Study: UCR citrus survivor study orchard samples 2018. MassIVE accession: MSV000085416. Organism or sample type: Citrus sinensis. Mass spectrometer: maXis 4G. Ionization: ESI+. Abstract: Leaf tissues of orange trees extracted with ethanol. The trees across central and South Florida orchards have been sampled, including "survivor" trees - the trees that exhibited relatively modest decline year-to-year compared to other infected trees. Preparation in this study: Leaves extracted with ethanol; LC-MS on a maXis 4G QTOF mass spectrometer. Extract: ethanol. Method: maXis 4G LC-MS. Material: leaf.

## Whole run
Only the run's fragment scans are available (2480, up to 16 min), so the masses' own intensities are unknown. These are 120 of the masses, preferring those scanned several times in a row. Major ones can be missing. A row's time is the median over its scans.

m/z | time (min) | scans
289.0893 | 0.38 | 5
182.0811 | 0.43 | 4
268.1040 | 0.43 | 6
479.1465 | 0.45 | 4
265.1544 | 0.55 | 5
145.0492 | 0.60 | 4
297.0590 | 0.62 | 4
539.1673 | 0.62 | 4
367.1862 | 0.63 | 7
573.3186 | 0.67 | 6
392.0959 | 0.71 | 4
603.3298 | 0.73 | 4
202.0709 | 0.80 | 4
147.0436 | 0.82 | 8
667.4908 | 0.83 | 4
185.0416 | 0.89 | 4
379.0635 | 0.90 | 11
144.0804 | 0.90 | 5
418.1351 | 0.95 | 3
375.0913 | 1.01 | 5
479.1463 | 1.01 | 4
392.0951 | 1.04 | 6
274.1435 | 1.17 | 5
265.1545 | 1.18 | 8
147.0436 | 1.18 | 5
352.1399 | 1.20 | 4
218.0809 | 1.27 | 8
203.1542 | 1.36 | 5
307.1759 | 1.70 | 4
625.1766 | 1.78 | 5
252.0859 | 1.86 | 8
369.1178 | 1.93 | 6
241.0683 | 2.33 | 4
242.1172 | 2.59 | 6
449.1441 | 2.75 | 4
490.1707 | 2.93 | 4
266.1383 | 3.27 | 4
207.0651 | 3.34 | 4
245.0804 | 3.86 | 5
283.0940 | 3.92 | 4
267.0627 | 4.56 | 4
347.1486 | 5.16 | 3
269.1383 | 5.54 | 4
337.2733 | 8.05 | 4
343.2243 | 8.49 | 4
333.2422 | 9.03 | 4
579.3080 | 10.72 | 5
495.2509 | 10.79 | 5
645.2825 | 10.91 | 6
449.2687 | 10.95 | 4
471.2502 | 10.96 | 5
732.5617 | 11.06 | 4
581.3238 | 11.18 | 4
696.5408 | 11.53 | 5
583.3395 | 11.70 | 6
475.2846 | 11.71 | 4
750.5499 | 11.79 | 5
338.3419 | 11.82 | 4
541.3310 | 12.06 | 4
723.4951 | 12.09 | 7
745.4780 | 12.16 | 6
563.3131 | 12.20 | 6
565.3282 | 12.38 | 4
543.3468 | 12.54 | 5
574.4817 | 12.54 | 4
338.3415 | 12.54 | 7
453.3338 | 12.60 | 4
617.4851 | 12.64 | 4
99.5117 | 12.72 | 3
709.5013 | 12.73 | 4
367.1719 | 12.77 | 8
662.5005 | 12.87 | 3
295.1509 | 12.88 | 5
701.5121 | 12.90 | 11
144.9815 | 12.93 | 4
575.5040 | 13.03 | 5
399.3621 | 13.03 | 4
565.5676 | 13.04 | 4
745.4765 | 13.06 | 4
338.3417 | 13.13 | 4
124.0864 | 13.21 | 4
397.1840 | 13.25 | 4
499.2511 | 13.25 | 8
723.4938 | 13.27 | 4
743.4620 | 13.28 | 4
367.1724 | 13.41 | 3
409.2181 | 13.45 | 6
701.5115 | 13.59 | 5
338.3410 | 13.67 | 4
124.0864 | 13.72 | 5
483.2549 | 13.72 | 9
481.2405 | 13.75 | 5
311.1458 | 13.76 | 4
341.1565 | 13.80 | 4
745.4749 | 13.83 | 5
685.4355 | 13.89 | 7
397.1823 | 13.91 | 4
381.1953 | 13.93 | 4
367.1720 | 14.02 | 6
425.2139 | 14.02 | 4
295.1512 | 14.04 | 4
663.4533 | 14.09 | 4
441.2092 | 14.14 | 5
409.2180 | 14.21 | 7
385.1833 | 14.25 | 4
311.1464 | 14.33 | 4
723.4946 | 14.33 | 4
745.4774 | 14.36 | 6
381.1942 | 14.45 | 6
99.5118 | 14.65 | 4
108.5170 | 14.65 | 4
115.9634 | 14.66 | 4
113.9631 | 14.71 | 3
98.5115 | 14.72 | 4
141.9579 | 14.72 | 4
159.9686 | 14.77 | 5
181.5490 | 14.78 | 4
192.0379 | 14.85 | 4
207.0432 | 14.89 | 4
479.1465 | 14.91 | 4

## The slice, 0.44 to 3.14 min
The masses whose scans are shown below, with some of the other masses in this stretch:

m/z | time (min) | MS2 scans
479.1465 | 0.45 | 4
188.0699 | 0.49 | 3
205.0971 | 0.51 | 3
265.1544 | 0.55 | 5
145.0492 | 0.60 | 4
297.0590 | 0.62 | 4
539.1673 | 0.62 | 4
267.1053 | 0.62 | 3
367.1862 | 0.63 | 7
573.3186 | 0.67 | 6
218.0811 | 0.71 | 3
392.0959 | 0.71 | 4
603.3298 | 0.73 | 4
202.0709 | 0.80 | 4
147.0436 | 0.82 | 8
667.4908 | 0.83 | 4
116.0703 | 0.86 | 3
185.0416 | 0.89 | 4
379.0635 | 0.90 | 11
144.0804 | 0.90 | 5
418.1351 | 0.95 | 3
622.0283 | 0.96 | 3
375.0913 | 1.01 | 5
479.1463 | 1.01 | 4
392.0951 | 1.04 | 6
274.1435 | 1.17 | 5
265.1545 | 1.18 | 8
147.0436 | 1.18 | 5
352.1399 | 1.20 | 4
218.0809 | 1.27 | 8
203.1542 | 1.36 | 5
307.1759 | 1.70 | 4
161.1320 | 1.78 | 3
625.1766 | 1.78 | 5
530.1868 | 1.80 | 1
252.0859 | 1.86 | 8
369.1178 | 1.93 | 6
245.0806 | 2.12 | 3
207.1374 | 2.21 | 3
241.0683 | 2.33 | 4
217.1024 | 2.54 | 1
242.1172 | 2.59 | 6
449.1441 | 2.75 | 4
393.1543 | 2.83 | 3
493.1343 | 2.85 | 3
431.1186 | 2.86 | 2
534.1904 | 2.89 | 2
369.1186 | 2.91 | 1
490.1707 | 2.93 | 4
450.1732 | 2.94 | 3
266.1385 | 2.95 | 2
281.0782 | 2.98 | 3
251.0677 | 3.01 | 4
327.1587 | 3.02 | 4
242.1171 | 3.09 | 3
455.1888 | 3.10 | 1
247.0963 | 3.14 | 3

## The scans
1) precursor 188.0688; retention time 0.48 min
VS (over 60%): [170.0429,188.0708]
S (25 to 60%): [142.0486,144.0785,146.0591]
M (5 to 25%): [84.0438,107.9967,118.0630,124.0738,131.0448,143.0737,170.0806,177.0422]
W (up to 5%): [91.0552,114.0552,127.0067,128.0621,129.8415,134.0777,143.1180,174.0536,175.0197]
Mass differences fit CO2 to 144.0785. Low-mass fragments fit 114.0552 C5H8NO2+, 84.0438 C4H6NO+.

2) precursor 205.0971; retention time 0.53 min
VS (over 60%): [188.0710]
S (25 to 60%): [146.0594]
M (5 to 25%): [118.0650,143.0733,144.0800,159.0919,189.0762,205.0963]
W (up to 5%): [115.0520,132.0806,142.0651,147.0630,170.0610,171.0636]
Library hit: Tryptophan; C11H12N2O2; [M+H]+; NC(Cc1c[nH]c2ccccc12)C(=O)O. Ambiguous: O=C(O)CNCc1c[nH]c2ccccc12 fits too.
Peak formulas, by exact mass:
- 205.0963 C11H13N2O2+ precursor
- 159.0919 C10H11N2+ (loss of CH2O2)
- 146.0594 C9H8NO+ (loss of C2H5NO)
- 144.0800 C10H10N+ (loss of CH3NO2)
- 142.0651 C10H8N+ (loss of CH5NO2)
- 132.0806 C9H10N+ (loss of C2H3NO2)
- 118.0650 C8H8N+ (loss of C3H5NO2)

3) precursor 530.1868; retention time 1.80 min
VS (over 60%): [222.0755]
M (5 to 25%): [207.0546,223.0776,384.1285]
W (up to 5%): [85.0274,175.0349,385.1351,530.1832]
C23H32NO13+; most likely C23H31NO13 as [M+H]+. No structure assigned. Estimated probability 0.76.
Peak formulas, by exact mass:
- 530.1832 C23H32NO13+ precursor
- 384.1285 C17H22NO9+ (loss of C6H10O4)
- 222.0755 C11H12NO4+

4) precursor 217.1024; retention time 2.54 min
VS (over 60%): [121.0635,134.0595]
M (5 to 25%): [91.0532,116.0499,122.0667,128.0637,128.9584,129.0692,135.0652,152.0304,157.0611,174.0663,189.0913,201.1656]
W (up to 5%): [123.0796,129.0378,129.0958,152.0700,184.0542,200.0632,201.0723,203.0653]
Low-mass fragments fit 129.0692 C10H9+, 91.0532 C7H7+.

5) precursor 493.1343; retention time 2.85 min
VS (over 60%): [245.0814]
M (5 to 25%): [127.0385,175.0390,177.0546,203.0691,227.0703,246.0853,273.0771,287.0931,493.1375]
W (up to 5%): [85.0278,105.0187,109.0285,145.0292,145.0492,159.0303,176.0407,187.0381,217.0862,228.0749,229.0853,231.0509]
The ion is C23H25O12+.

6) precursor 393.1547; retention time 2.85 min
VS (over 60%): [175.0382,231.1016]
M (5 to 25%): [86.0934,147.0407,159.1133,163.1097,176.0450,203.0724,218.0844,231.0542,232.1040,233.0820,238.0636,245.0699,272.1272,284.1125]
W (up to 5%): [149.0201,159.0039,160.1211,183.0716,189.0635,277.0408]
C20H25O8+; most likely C20H24O8 as [M+H]+. No structure assigned. This scan alone may not settle the call. Estimated probability 0.75.
Peak formulas, by exact mass:
- 231.1016 C14H15O3+ (loss of C6H10O5)
- 175.0382 C10H7O3+
Candidates for C20H24O8 [M+H]+, with the chance of each:
- CC(C)=CCc1cc2ccc(=O)oc2cc1OC1OC(CO)C(O)C(O)C1O 4%
- CC(C)=CCc1ccc2oc(=O)c(OC3OC(CO)C(O)C(O)C3O)cc2c1 3%
- C=C(C)CCc1ccc2oc(=O)c(OC3OC(CO)C(O)C(O)C3O)cc2c1 3%
- CC(C)=CCc1cccc2cc(OC3OC(CO)C(O)C(O)C3O)c(=O)oc12 3%
- none of these 87%

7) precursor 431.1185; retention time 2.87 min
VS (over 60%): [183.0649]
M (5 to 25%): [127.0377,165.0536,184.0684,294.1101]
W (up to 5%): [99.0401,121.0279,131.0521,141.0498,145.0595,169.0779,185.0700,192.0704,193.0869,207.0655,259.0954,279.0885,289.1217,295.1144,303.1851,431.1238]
C18H23O12+; most likely C18H22O12 as [M+H]+. No structure assigned. Estimated probability 0.86.
Peak formulas, by exact mass:
- 294.1101 C15H18O6+•
- 183.0649 C9H11O4+
- 165.0536 C9H9O3+
- 127.0377 C6H7O3+

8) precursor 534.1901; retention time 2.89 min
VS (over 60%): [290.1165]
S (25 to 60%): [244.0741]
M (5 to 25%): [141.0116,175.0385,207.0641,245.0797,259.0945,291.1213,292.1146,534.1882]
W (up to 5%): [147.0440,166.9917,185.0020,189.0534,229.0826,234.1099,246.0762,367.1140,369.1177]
Formula candidates: C25H32N3O8S+ 0.12.

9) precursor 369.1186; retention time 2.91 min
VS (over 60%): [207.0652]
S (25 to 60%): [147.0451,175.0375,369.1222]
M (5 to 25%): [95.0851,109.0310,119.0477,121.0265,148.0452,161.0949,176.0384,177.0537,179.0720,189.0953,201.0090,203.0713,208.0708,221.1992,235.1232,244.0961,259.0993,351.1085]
C17H21O9+; most likely C17H20O9 as [M+H]+. No structure assigned. Estimated probability 0.84. Class: Cinnamic acids and derivatives.
Peak formulas, by exact mass:
- 207.0652 C11H11O4+ (loss of C6H10O5)
- 177.0537 C10H9O3+ (loss of C7H12O6)
- 175.0375 C10H7O3+ (loss of C7H14O6)
- 161.0949 C11H13O+
- 95.0851 C7H11+

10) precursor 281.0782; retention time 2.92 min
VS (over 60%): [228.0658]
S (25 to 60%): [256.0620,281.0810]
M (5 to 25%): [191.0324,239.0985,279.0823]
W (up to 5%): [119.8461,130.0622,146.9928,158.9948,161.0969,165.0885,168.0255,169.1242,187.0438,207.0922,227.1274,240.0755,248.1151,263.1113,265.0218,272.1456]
Ion formula probably C15H14NaO4+. This scan alone may not settle the call. Some main peaks are unassigned, so the spectrum may be mixed.

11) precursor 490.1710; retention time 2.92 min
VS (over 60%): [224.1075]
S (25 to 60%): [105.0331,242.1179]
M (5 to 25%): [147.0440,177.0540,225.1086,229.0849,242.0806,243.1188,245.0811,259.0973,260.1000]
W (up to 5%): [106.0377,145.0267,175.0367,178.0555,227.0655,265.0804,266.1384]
Ion formula probably C24H28NO10+. Estimated probability 0.77.
Peak formulas, by exact mass:
- 259.0973 C18H13NO+•
- 245.0811 C14H13O4+
- 242.1179 C15H16NO2+
- 242.0806 C14H12NO3+
- 229.0849 C14H13O3+
- 177.0540 C10H9O3+
- 147.0440 C9H7O2+
- 105.0331 C7H5O+

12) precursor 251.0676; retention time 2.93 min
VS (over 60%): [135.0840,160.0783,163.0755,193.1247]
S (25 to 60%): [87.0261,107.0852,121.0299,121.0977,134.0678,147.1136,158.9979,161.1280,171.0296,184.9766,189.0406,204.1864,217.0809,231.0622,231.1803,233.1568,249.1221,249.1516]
Low-mass fragments fit 107.0852 C8H11+.

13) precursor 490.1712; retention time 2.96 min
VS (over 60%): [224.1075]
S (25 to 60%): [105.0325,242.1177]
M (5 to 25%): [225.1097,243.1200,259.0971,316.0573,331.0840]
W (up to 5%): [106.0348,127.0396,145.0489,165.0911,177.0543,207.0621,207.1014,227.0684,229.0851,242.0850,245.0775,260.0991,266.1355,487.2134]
Ion formula probably C24H28NO10+.

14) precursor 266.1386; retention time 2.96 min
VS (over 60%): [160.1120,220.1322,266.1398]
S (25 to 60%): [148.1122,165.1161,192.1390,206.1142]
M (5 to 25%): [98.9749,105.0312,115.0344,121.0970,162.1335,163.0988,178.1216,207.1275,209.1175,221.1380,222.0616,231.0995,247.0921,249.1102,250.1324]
Formula candidates: C14H20NO4+ 0.88. Under C14H20NO4+: fragment formulas: 249.1102 C14H17O4+, 231.0995 C14H15O3+, 220.1322 C13H18NO2+, 209.1175 C12H17O3+, 178.1216 C11H16NO+, 160.1120 C11H14N+, 148.1122 C10H14N+. Mass differences fit CH2O2 to 220.1322, C2H2O3 to 192.1390.

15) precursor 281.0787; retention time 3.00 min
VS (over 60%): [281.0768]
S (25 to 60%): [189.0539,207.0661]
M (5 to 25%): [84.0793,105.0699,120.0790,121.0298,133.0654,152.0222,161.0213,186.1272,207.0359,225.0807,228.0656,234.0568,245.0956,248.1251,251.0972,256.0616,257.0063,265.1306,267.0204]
Low-mass fragments fit 105.0699 C8H9+.

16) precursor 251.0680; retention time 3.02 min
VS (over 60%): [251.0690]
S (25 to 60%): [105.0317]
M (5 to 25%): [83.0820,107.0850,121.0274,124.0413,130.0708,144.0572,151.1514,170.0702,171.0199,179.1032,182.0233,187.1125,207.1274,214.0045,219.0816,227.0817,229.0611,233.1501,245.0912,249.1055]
Low-mass fragments fit 170.0702 C10H8N3+, 107.0850 C8H11+.

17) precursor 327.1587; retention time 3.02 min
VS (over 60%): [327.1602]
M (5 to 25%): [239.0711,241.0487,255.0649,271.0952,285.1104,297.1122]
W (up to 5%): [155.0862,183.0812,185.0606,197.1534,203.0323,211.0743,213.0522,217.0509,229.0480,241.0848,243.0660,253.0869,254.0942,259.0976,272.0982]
Mass differences fit C3H6 to 285.1104, C4H8 to 271.0952.

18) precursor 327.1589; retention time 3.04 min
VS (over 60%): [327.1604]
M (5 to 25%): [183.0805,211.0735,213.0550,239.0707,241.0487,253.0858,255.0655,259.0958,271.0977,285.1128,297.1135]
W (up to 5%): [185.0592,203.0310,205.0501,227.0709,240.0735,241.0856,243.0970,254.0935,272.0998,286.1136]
Mass differences fit C5H8 to 259.0958.

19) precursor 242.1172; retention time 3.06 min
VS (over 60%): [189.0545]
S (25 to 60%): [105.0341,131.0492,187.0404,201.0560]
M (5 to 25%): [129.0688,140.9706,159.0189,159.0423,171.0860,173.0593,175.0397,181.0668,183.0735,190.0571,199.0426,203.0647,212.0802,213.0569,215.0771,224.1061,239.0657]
The ion is C15H16NO2+. This scan alone may not settle the call. Some main peaks are unassigned, so the spectrum may be mixed.

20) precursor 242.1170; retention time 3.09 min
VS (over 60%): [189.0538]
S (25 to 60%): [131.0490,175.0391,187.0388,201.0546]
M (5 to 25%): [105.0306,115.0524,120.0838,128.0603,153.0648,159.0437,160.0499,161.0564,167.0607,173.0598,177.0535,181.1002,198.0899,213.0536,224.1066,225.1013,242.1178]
The ion is C15H16NO2+. May be an in-source fragment. Some main peaks are unassigned, so the spectrum may be mixed.

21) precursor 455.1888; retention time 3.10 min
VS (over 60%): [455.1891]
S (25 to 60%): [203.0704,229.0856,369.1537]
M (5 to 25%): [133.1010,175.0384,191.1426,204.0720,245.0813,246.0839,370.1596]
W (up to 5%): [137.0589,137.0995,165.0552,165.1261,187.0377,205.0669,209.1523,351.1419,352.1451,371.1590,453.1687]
C20H32NaO10+; most likely C20H32O10 as [M+Na]+. No structure assigned. Estimated probability 0.75.
Peak formulas, by exact mass:
- 455.1891 C20H32NaO10+ precursor
- 369.1537 C18H25O8+
- 229.0856 C14H13O3+
- 209.1523 C13H21O2+
- 205.0669 C6H14NaO6+
- 203.0704 C12H11O3+
- 191.1426 C13H19O+
- 187.0377 C11H7O3+
- 175.0384 C10H7O3+
- 165.1261 C11H17O+
- 137.0589 C8H9O2+
- 133.1010 C10H13+

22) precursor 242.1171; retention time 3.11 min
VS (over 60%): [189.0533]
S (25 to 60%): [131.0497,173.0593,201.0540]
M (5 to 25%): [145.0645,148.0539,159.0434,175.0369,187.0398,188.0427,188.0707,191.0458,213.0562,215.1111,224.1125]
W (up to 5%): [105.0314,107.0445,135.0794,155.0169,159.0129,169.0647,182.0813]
The ion is C15H16NO2+. May be an in-source fragment. Some main peaks are unassigned, so the spectrum may be mixed.

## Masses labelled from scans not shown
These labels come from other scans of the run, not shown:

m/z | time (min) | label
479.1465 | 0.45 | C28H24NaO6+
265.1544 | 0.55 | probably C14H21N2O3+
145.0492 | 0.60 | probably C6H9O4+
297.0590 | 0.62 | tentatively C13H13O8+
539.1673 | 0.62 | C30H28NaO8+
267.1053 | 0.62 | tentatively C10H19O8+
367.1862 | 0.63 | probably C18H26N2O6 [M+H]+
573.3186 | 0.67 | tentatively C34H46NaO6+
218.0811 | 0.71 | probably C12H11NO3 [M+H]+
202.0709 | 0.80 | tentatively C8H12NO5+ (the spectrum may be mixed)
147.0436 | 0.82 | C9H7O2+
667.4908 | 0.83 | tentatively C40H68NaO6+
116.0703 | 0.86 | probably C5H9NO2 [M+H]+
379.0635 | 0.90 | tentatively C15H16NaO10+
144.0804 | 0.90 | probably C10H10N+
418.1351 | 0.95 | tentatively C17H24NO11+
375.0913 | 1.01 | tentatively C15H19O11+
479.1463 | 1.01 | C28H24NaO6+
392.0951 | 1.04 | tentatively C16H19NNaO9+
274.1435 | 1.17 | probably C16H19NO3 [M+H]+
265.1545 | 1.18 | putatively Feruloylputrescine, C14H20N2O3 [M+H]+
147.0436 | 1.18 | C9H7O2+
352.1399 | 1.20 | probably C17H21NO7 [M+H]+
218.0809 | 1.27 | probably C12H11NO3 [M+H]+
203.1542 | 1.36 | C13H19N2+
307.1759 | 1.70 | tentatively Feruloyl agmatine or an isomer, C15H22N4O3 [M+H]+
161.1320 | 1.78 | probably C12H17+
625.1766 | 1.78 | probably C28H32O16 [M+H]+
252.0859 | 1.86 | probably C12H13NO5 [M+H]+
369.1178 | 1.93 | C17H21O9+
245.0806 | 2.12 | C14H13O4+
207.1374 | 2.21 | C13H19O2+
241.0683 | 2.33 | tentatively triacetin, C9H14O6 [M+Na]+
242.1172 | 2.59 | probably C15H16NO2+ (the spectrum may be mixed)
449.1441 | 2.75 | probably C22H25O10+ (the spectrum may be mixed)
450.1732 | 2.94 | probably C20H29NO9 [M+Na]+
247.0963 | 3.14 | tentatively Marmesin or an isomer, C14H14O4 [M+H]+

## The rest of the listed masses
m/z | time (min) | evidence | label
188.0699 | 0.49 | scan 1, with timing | probably [M+H-NH3]+ of the molecule that gives 205.0971 (putatively Tryptophan or an isomer)
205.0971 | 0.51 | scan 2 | putatively Tryptophan or an isomer, C11H12N2O2 [M+H]+
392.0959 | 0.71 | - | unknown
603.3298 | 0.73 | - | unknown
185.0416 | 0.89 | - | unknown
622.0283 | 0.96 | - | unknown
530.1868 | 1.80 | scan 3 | probably C23H31NO13 [M+H]+
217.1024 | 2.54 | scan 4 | unknown
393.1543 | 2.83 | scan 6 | probably C20H24O8 [M+H]+
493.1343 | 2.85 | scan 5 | probably C23H25O12+
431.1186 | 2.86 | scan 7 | probably C18H22O12 [M+H]+
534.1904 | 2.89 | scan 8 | unknown
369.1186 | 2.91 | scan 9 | probably C17H20O9 [M+H]+
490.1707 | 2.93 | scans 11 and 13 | tentatively C24H28NO10+
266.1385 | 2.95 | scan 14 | unknown
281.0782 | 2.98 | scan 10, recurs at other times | tentatively C15H14NaO4+ (the spectrum may be mixed) (perhaps background, or a peak's tail)
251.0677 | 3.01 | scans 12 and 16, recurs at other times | unknown (perhaps background, or a peak's tail)
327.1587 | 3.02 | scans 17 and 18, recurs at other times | unknown (perhaps background, or a peak's tail)
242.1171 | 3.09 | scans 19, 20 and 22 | probably C15H16NO2+ (the spectrum may be mixed)
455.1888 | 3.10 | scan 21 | probably C20H32O10 [M+Na]+

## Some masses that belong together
- At 0.51 min, 2 masses probably come from one molecule, putatively Tryptophan or an isomer (C11H12N2O2): 205.0971 [M+H]+ and 188.0699 [M+H-NH3]+.